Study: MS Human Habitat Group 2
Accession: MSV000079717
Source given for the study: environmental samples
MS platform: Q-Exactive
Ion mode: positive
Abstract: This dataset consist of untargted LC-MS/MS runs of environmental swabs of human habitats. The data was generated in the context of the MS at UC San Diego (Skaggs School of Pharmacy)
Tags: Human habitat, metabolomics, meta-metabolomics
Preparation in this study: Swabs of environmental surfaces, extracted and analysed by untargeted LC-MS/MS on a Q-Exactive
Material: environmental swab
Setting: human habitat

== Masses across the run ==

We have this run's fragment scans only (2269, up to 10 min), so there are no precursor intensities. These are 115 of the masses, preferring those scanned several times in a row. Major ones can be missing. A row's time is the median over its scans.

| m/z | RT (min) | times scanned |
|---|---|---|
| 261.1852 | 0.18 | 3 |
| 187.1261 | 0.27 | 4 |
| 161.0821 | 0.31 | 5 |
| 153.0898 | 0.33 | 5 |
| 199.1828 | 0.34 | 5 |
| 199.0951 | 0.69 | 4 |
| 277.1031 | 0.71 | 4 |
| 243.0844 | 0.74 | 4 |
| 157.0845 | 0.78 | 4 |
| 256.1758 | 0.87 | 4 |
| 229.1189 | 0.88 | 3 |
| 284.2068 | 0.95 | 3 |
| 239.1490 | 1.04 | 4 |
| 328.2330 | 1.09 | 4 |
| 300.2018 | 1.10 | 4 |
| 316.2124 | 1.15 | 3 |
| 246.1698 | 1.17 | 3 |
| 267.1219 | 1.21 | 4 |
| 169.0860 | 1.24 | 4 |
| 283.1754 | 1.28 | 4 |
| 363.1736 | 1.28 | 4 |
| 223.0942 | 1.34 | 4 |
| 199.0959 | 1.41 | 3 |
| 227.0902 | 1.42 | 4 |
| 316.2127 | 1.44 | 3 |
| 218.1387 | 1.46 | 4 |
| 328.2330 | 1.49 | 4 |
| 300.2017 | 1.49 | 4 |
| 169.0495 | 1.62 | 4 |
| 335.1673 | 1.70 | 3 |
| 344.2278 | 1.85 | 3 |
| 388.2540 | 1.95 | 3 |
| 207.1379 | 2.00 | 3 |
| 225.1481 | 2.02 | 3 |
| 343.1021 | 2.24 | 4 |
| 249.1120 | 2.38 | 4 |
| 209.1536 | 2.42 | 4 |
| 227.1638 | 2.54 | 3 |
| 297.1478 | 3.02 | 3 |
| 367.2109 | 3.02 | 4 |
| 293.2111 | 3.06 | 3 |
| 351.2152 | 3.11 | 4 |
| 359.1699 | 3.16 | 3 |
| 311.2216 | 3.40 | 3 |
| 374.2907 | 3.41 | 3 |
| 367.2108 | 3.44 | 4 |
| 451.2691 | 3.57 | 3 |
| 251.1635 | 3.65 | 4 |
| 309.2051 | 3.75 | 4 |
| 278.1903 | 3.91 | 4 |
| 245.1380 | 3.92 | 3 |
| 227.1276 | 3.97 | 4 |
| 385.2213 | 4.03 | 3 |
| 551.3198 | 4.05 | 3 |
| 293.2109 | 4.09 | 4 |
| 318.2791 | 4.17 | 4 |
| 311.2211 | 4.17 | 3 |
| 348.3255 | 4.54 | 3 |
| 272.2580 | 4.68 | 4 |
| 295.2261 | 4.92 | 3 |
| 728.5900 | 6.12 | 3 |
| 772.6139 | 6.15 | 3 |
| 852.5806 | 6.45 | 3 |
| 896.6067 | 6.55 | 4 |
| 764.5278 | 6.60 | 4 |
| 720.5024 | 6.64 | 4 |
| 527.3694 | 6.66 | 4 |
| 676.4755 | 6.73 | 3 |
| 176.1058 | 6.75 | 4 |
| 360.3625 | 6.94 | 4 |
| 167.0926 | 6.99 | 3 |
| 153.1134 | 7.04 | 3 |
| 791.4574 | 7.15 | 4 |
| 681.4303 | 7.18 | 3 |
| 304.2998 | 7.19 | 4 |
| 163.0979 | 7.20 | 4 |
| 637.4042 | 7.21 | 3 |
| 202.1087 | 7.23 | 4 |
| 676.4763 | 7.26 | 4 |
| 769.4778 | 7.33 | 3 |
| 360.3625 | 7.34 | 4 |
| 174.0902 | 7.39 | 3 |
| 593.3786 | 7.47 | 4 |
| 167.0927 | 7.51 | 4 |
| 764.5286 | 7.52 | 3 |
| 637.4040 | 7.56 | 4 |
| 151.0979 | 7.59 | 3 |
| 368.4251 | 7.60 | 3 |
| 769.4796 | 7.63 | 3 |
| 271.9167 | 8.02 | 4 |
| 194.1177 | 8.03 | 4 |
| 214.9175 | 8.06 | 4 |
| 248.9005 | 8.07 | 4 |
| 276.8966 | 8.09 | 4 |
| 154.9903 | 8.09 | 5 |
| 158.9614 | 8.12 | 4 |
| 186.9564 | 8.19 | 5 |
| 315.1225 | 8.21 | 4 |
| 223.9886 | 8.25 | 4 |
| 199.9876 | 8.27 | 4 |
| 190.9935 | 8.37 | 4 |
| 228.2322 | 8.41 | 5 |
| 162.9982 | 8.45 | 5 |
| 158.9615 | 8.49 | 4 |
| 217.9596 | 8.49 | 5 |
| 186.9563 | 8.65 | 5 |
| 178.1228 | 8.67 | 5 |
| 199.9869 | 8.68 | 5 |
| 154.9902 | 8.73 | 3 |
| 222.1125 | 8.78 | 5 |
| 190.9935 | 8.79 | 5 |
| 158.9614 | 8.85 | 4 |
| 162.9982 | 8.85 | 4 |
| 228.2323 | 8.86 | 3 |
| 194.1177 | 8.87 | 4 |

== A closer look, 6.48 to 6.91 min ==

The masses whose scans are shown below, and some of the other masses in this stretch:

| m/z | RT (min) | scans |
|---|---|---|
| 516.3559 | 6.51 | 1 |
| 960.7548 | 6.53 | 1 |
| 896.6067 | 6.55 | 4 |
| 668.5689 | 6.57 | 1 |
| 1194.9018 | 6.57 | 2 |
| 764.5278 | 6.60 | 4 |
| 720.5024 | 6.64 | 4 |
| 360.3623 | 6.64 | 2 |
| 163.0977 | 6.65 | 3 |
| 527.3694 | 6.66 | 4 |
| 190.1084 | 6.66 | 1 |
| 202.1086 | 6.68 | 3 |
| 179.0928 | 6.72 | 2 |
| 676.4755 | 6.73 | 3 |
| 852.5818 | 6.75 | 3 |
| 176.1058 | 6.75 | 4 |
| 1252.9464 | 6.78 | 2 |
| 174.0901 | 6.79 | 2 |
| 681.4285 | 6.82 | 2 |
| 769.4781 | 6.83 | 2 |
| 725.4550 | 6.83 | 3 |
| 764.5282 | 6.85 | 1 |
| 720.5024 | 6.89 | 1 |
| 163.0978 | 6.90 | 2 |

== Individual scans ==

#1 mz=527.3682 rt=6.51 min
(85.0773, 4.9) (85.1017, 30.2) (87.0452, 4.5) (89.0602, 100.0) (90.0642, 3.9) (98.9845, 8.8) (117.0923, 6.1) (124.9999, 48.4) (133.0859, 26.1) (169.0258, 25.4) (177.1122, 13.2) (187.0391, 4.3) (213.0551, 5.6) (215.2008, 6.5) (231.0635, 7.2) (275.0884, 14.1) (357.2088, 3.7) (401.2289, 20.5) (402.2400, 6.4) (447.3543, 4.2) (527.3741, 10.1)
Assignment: [M+H]+ of C26H55O8P; a weak lead is bis[2-(2-nonoxyethoxy)ethyl] hydrogen phosphate, CCCCCCCCCOCCOCCOP(=O)(O)OCCOCCOCCCCCCCCC or something close to it. Estimated probability 0.51. Likely class: Organic phosphoric acids and derivatives.
Peak assignments: 85.1017: C6H13+; 87.0452: C4H7O2+; 89.0602: C4H9O2+; 98.9845: H4O4P+; 124.9999: C2H6O4P+; 169.0258: C4H10O5P+; 177.1122: C8H17O4+; 215.2008: C13H27O2+; 231.0635: C6H16O7P+; 275.0884: C8H20O8P+; 401.2289: C17H38O8P+ loss of C9H18; 527.3741: precursor
Possible structures for C26H55O8P [M+H]+ (probability): bis[2-(2-nonoxyethoxy)ethyl] hydrogen phosphate, CCCCCCCCCOCCOCCOP(=O)(O)OCCOCCOCCCCCCCCC, p=35%; CCCCCCCCCCCCCCCCCCOCCOCCOCCOCCOP(=O)(O)O, p=11%; none of these, p=54%

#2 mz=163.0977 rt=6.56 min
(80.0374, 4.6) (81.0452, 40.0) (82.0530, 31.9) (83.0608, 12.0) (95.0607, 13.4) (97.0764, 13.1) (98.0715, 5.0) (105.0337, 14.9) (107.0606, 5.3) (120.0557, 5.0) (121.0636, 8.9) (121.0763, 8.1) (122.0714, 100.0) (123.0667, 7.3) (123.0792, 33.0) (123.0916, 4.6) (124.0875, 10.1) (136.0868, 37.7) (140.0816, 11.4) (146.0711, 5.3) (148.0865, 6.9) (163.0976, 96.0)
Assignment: The ion is C8H11N4+. Estimated probability 1.00.
Peak assignments: 81.0452: C4H5N2+ loss of C4H6N2; 83.0608: C4H7N2+ loss of C4H4N2; 95.0607: C5H7N2+ loss of C3H4N2; 97.0764: C5H9N2+ loss of C3H2N2; 98.0715: C4H8N3+ loss of C4H3N; 107.0606: C6H7N2+ loss of C2H4N2; 120.0557: C6H6N3+ loss of C2H5N; 121.0763: C7H9N2+ loss of CH2N2; 122.0714: C6H8N3+ loss of C2H3N; 123.0667: C5H7N4+ loss of C3H4; 123.0792: C6H9N3+•; 123.0916: C7H11N2+ loss of CN2; 124.0875: C6H10N3+ loss of C2HN; 136.0868: C7H10N3+ loss of HCN; 146.0711: C8H8N3+ loss of NH3; 163.0976: precursor

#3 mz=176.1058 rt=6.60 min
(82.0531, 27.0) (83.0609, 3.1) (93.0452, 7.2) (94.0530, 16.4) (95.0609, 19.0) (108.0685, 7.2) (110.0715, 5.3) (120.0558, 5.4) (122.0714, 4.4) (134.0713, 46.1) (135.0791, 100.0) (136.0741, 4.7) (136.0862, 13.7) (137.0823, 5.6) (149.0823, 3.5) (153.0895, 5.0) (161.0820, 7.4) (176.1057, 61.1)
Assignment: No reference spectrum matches. Formula: undetermined. Fragments with one fitting formula: 134.0713 C7H8N3+, 120.0558 C6H6N3+.

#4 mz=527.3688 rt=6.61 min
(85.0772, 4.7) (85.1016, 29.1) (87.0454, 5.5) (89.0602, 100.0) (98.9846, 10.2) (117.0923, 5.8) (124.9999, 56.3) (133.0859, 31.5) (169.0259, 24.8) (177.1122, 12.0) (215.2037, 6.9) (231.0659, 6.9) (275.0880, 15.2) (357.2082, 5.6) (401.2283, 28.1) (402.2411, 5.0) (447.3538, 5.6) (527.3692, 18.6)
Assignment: [M+H]+ of C26H55O8P; a weak lead is bis[2-(2-nonoxyethoxy)ethyl] hydrogen phosphate, CCCCCCCCCOCCOCCOP(=O)(O)OCCOCCOCCCCCCCCC or something close to it. Estimated probability 0.51. Likely class: Organic phosphoric acids and derivatives.
Peak assignments: 85.1016: C6H13+; 89.0602: C4H9O2+; 98.9846: H4O4P+; 124.9999: C2H6O4P+; 169.0259: C4H10O5P+; 177.1122: C8H17O4+; 275.0880: C8H20O8P+; 401.2283: C17H38O8P+ loss of C9H18; 527.3692: precursor
Possible structures for C26H55O8P [M+H]+ (probability): bis[2-(2-nonoxyethoxy)ethyl] hydrogen phosphate, CCCCCCCCCOCCOCCOP(=O)(O)OCCOCCOCCCCCCCCC, p=35%; CCCCCCCCCCCCCCCCCCOCCOCCOCCOCCOP(=O)(O)O, p=11%; none of these, p=54%

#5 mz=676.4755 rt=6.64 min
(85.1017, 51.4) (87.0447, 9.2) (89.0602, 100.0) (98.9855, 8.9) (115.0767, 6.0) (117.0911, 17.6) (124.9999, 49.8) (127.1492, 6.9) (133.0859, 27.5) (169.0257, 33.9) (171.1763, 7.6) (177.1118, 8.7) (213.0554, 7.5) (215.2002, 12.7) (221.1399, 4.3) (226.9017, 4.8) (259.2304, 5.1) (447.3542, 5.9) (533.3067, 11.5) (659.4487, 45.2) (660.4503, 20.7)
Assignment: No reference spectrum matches. Candidate ion formulas, none certain: C37H67NNaO8+ 0.21. Precursor loses NH3 to 659.4487. Fragments with one fitting formula: 117.0911 C6H13O2+, 89.0602 C4H9O2+, 87.0447 C4H7O2+, 85.1017 C6H13+. Commonly read as 89.0602 (polyethylene glycol unit), though other structures fit.

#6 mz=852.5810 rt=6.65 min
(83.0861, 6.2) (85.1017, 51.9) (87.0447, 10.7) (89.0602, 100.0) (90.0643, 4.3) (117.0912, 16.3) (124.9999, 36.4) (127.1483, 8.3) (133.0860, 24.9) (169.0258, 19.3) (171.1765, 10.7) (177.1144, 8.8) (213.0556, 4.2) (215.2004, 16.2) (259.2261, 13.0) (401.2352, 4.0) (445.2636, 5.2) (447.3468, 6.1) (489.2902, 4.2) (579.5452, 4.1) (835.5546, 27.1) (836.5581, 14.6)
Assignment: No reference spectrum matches. Formula: undetermined. Precursor loses NH3 to 835.5546. Fragments with one fitting formula: 127.1483 C9H19+, 117.0912 C6H13O2+, 89.0602 C4H9O2+, 87.0447 C4H7O2+, 85.1017 C6H13+, 83.0861 C6H11+. Commonly read as 89.0602 (polyethylene glycol unit), though other structures fit.

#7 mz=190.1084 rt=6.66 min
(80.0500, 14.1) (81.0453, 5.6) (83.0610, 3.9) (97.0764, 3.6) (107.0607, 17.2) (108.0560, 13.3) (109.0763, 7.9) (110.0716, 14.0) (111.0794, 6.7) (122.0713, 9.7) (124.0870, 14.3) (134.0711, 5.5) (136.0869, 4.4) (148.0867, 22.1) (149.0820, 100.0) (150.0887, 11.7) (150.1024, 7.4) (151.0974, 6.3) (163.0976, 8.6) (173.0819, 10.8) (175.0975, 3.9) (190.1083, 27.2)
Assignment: The ion is C9H12N5+. Estimated probability 0.97.
Peak assignments: 80.0500: C5H6N+ loss of C4H6N4; 81.0453: C4H5N2+ loss of C5H7N3; 107.0607: C6H7N2+ loss of C3H5N3; 108.0560: C5H6N3+ loss of C4H6N2; 109.0763: C6H9N2+ loss of C3H3N3; 110.0716: C5H8N3+ loss of C4H4N2; 122.0713: C6H8N3+ loss of C3H4N2; 124.0870: C6H10N3+ loss of C3H2N2; 134.0711: C7H8N3+ loss of C2H4N2; 136.0869: C7H10N3+ loss of C2H2N2; 148.0867: C8H10N3+ loss of CH2N2; 149.0820: C7H9N4+ loss of C2H3N; 150.1024: C8H12N3+ loss of CN2; 151.0974: C7H11N4+ loss of C2HN; 163.0976: C8H11N4+ loss of HCN; 173.0819: C9H9N4+ loss of NH3; 190.1083: precursor

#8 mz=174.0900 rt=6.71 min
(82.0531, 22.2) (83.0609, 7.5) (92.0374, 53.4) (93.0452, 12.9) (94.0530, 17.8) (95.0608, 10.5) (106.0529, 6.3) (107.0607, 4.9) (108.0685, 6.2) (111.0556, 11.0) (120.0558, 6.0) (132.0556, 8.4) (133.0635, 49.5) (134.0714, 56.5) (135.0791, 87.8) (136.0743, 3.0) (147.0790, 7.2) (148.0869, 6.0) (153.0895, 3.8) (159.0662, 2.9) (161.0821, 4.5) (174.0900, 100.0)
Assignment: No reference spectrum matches. Formula: undetermined. Fragments with one fitting formula: 134.0714 C7H8N3+, 132.0556 C7H6N3+, 120.0558 C6H6N3+, 107.0607 C6H7N2+.

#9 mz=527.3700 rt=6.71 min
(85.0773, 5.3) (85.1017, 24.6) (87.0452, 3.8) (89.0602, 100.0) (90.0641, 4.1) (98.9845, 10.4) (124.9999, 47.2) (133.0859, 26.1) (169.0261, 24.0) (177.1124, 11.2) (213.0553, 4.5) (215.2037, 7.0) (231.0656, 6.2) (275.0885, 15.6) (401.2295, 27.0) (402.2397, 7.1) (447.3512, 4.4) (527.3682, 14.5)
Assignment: [M+H]+ of C26H55O8P; a weak lead is bis[2-(2-nonoxyethoxy)ethyl] hydrogen phosphate, CCCCCCCCCOCCOCCOP(=O)(O)OCCOCCOCCCCCCCCC or something close to it. Estimated probability 0.51. Likely class: Organic phosphoric acids and derivatives.
Peak assignments: 85.1017: C6H13+; 89.0602: C4H9O2+; 98.9845: H4O4P+; 124.9999: C2H6O4P+; 169.0261: C4H10O5P+; 177.1124: C8H17O4+; 275.0885: C8H20O8P+; 401.2295: C17H38O8P+ loss of C9H18; 527.3682: precursor
Possible structures for C26H55O8P [M+H]+ (probability): bis[2-(2-nonoxyethoxy)ethyl] hydrogen phosphate, CCCCCCCCCOCCOCCOP(=O)(O)OCCOCCOCCCCCCCCC, p=35%; CCCCCCCCCCCCCCCCCCOCCOCCOCCOCCOP(=O)(O)O, p=11%; none of these, p=54%

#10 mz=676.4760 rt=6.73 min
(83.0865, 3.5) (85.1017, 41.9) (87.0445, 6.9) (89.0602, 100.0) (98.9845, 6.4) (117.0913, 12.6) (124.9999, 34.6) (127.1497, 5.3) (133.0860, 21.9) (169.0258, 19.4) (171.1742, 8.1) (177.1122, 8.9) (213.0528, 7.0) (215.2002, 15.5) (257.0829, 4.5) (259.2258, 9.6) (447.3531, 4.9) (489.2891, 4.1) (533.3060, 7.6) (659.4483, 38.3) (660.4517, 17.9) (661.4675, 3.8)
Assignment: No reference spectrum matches. Formula: undetermined. Precursor loses NH3 to 659.4483. Fragments with one fitting formula: 117.0913 C6H13O2+, 89.0602 C4H9O2+, 87.0445 C4H7O2+, 85.1017 C6H13+. Commonly read as 89.0602 (polyethylene glycol unit), though other structures fit.

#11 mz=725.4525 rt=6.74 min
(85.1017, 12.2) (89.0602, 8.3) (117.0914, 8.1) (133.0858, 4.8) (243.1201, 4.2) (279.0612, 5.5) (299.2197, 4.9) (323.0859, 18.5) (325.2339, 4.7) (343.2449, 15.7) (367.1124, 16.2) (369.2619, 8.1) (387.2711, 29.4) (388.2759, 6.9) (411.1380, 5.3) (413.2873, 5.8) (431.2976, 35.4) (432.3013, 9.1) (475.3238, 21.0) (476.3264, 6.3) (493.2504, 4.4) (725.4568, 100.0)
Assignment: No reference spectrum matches. Formula: undetermined. Fragments with one fitting formula: 117.0914 C6H13O2+, 89.0602 C4H9O2+, 85.1017 C6H13+. Commonly read as 89.0602 (polyethylene glycol unit), though other structures fit.

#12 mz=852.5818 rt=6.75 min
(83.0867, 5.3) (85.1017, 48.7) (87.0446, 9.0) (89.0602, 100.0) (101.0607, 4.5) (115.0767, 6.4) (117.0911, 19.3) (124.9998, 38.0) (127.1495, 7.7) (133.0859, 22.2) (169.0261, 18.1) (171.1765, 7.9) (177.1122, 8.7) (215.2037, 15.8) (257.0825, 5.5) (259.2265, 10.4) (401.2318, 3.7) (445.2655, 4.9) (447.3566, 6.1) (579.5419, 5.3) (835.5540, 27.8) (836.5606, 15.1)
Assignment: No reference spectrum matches. Formula: undetermined. Precursor loses NH3 to 835.5540. Fragments with one fitting formula: 89.0602 C4H9O2+, 87.0446 C4H7O2+, 85.1017 C6H13+. Commonly read as 89.0602 (polyethylene glycol unit), though other structures fit.

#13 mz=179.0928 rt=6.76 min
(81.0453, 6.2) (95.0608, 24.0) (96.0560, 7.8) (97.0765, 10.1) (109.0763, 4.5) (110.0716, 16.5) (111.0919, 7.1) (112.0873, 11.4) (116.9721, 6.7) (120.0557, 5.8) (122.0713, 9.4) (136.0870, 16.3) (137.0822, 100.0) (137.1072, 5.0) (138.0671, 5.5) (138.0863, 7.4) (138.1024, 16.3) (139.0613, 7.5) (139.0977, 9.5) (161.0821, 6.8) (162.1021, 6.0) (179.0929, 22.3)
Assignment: C8H11N4O+; most likely C8H10N4O as [M+H]+. No structure assigned. Estimated probability 0.84.
Peak assignments: 81.0453: C4H5N2+ loss of C4H6N2O; 95.0608: C5H7N2+ loss of C3H4N2O; 96.0560: C4H6N3+ loss of C4H5NO; 97.0765: C5H9N2+ loss of C3H2N2O; 109.0763: C6H9N2+ loss of C2H2N2O; 110.0716: C5H8N3+ loss of C3H3NO; 111.0919: C6H11N2+ loss of C2N2O; 112.0873: C5H10N3+ loss of C3HNO; 120.0557: C6H6N3+ loss of C2H5NO; 122.0713: C6H8N3+ loss of C2H3NO; 136.0870: C7H10N3+ loss of HNCO; 137.0822: C6H9N4+ loss of C2H2O; 138.0671: C6H8N3O+ loss of C2H3N; 139.0613: C5H7N4O+ loss of C3H4; 161.0821: C8H9N4+ loss of H2O; 179.0929: precursor

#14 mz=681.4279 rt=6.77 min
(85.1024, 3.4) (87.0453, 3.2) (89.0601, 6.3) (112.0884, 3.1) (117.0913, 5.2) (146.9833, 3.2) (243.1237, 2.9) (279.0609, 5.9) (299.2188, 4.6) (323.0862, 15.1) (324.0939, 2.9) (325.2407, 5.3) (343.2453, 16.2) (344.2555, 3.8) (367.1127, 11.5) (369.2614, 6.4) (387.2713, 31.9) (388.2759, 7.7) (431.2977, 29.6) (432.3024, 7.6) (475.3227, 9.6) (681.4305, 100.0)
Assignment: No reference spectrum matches. Formula: undetermined. Fragments with one fitting formula: 117.0913 C6H13O2+, 89.0601 C4H9O2+. Commonly read as 89.0601 (polyethylene glycol unit), though other structures fit.

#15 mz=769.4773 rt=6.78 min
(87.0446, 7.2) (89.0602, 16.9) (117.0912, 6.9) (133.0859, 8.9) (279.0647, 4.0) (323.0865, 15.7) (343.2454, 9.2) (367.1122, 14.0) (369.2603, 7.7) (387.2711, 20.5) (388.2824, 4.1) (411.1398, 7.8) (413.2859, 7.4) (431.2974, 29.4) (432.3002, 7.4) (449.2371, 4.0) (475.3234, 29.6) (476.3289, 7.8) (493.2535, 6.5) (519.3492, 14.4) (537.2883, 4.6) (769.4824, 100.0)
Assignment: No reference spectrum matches. Formula: undetermined. Fragments with one fitting formula: 117.0912 C6H13O2+, 89.0602 C4H9O2+, 87.0446 C4H7O2+. Commonly read as 89.0602 (polyethylene glycol unit), though other structures fit.

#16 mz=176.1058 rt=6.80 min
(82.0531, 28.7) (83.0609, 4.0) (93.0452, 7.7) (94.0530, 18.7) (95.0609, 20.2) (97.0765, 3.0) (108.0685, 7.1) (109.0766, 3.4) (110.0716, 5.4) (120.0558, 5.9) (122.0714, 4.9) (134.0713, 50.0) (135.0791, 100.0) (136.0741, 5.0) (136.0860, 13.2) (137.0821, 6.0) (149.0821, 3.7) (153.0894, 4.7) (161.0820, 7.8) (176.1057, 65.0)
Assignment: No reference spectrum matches. Formula: undetermined. Fragments with one fitting formula: 134.0713 C7H8N3+, 120.0558 C6H6N3+.

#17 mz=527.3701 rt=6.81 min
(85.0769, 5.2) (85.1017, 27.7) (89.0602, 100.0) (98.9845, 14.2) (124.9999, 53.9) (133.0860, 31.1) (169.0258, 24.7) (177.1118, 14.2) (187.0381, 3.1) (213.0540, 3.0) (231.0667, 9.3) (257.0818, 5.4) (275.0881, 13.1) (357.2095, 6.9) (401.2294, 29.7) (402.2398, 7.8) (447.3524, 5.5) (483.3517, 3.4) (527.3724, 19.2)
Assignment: [M+H]+ of C26H55O8P; a weak lead is bis[2-(2-nonoxyethoxy)ethyl] hydrogen phosphate, CCCCCCCCCOCCOCCOP(=O)(O)OCCOCCOCCCCCCCCC or something close to it. Estimated probability 0.51. Likely class: Organic phosphoric acids and derivatives.
Peak assignments: 85.1017: C6H13+; 89.0602: C4H9O2+; 98.9845: H4O4P+; 124.9999: C2H6O4P+; 169.0258: C4H10O5P+; 177.1118: C8H17O4+; 275.0881: C8H20O8P+; 401.2294: C17H38O8P+ loss of C9H18; 527.3724: precursor
Possible structures for C26H55O8P [M+H]+ (probability): bis[2-(2-nonoxyethoxy)ethyl] hydrogen phosphate, CCCCCCCCCOCCOCCOP(=O)(O)OCCOCCOCCCCCCCCC, p=35%; CCCCCCCCCCCCCCCCCCOCCOCCOCCOCCOP(=O)(O)O, p=11%; none of these, p=54%

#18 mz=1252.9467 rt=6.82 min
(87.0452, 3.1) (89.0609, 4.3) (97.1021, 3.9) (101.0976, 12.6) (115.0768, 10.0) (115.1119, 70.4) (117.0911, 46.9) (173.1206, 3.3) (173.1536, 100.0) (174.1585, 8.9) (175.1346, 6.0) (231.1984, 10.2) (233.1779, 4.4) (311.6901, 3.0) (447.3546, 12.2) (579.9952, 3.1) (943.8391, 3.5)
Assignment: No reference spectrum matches. Formula: undetermined. Fragments with one fitting formula: 117.0911 C6H13O2+, 115.1119 C7H15O+.

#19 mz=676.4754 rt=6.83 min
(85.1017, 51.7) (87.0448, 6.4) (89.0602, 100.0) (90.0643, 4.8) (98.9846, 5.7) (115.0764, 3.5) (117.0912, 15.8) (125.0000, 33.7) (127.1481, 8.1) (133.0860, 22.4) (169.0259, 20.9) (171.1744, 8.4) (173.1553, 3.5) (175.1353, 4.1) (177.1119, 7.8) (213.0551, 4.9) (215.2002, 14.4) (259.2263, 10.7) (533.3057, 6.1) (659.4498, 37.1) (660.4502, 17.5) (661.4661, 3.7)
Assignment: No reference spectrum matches. Candidate ion formulas, none certain: C37H67NNaO8+ 0.31. Precursor loses NH3 to 659.4498. Fragments with one fitting formula: 127.1481 C9H19+, 117.0912 C6H13O2+, 89.0602 C4H9O2+, 87.0448 C4H7O2+, 85.1017 C6H13+. Commonly read as 89.0602 (polyethylene glycol unit), though other structures fit.

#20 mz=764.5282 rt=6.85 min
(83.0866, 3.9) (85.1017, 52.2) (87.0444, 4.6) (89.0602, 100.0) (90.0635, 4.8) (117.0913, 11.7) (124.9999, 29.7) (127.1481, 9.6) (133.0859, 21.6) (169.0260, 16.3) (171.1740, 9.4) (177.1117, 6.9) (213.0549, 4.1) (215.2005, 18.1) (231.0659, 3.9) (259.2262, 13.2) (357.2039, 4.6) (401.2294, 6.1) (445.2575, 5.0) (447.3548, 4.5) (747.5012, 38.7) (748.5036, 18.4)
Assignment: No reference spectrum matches. Formula: undetermined. Precursor loses NH3 to 747.5012. Fragments with one fitting formula: 127.1481 C9H19+, 117.0913 C6H13O2+, 89.0602 C4H9O2+, 85.1017 C6H13+. Commonly read as 89.0602 (polyethylene glycol unit), though other structures fit.

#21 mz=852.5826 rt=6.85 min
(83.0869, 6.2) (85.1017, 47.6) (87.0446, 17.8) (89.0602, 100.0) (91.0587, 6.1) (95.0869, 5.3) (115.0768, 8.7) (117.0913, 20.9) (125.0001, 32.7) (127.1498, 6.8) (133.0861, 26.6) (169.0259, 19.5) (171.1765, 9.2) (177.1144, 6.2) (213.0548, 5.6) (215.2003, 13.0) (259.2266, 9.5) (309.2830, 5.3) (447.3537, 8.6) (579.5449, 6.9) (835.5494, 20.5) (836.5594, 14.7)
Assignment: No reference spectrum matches. Formula: undetermined. Fragments with one fitting formula: 117.0913 C6H13O2+, 89.0602 C4H9O2+, 87.0446 C4H7O2+, 85.1017 C6H13+. Commonly read as 89.0602 (polyethylene glycol unit), though other structures fit.

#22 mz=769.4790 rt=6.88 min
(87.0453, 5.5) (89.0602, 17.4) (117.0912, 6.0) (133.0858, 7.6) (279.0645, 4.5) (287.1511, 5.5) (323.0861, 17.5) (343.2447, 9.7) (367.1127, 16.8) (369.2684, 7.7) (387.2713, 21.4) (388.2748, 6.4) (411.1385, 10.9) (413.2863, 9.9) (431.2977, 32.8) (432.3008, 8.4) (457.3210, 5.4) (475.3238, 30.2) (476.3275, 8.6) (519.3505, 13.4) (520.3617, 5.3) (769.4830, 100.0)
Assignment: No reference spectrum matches. Formula: undetermined. Fragments with one fitting formula: 117.0912 C6H13O2+, 89.0602 C4H9O2+. Commonly read as 89.0602 (polyethylene glycol unit), though other structures fit.

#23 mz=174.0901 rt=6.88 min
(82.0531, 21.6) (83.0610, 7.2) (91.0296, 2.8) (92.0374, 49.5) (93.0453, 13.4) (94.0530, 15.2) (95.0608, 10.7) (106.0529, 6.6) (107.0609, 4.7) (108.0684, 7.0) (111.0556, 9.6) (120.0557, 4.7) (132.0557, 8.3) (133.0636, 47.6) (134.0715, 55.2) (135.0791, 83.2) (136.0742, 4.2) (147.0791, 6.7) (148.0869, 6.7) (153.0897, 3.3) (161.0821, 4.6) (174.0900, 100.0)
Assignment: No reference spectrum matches. Formula: undetermined. Fragments with one fitting formula: 134.0715 C7H8N3+, 132.0557 C7H6N3+, 120.0557 C6H6N3+, 107.0609 C6H7N2+.

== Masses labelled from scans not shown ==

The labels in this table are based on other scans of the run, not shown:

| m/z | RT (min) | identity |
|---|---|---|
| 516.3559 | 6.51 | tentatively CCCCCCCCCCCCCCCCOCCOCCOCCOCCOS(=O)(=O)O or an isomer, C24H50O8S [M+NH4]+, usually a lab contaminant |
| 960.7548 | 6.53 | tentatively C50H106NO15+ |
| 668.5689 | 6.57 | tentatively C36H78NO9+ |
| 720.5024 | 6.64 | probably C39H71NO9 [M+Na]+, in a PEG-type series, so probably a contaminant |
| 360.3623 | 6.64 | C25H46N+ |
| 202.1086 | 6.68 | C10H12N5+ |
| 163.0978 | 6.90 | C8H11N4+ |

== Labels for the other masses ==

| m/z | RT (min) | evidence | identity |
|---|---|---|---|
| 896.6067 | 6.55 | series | likely a PEG-type polymer or detergent, in a series with steps of C2H4O |
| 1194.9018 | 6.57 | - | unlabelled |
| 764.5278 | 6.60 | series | likely a PEG-type polymer or detergent, in a series with steps of C2H4O |
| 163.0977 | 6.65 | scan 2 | C8H11N4+ |
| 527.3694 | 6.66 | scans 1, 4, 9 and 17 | tentatively bis[2-(2-nonoxyethoxy)ethyl] hydrogen phosphate or an isomer, C26H55O8P [M+H]+ |
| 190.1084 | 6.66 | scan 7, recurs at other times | C9H12N5+ (perhaps background, or a peak's tail) |
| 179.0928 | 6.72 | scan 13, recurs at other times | probably C8H10N4O [M+H]+ (perhaps background, or a peak's tail) |
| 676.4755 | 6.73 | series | likely a PEG-type polymer or detergent, in a series with steps of C2H4O |
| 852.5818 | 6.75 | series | likely a PEG-type polymer or detergent, in a series with steps of C2H4O |
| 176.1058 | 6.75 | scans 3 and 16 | unlabelled |
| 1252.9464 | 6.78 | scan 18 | unlabelled |
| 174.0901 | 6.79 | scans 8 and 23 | unlabelled |
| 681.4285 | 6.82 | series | likely a PEG-type polymer or detergent, in a series with steps of C2H4O |
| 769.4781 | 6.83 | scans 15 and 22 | unlabelled |
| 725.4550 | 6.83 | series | likely a PEG-type polymer or detergent, in a series with steps of C2H4O |
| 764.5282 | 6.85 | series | likely a PEG-type polymer or detergent, in a series with steps of C2H4O |
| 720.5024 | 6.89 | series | likely a PEG-type polymer or detergent, in a series with steps of C2H4O |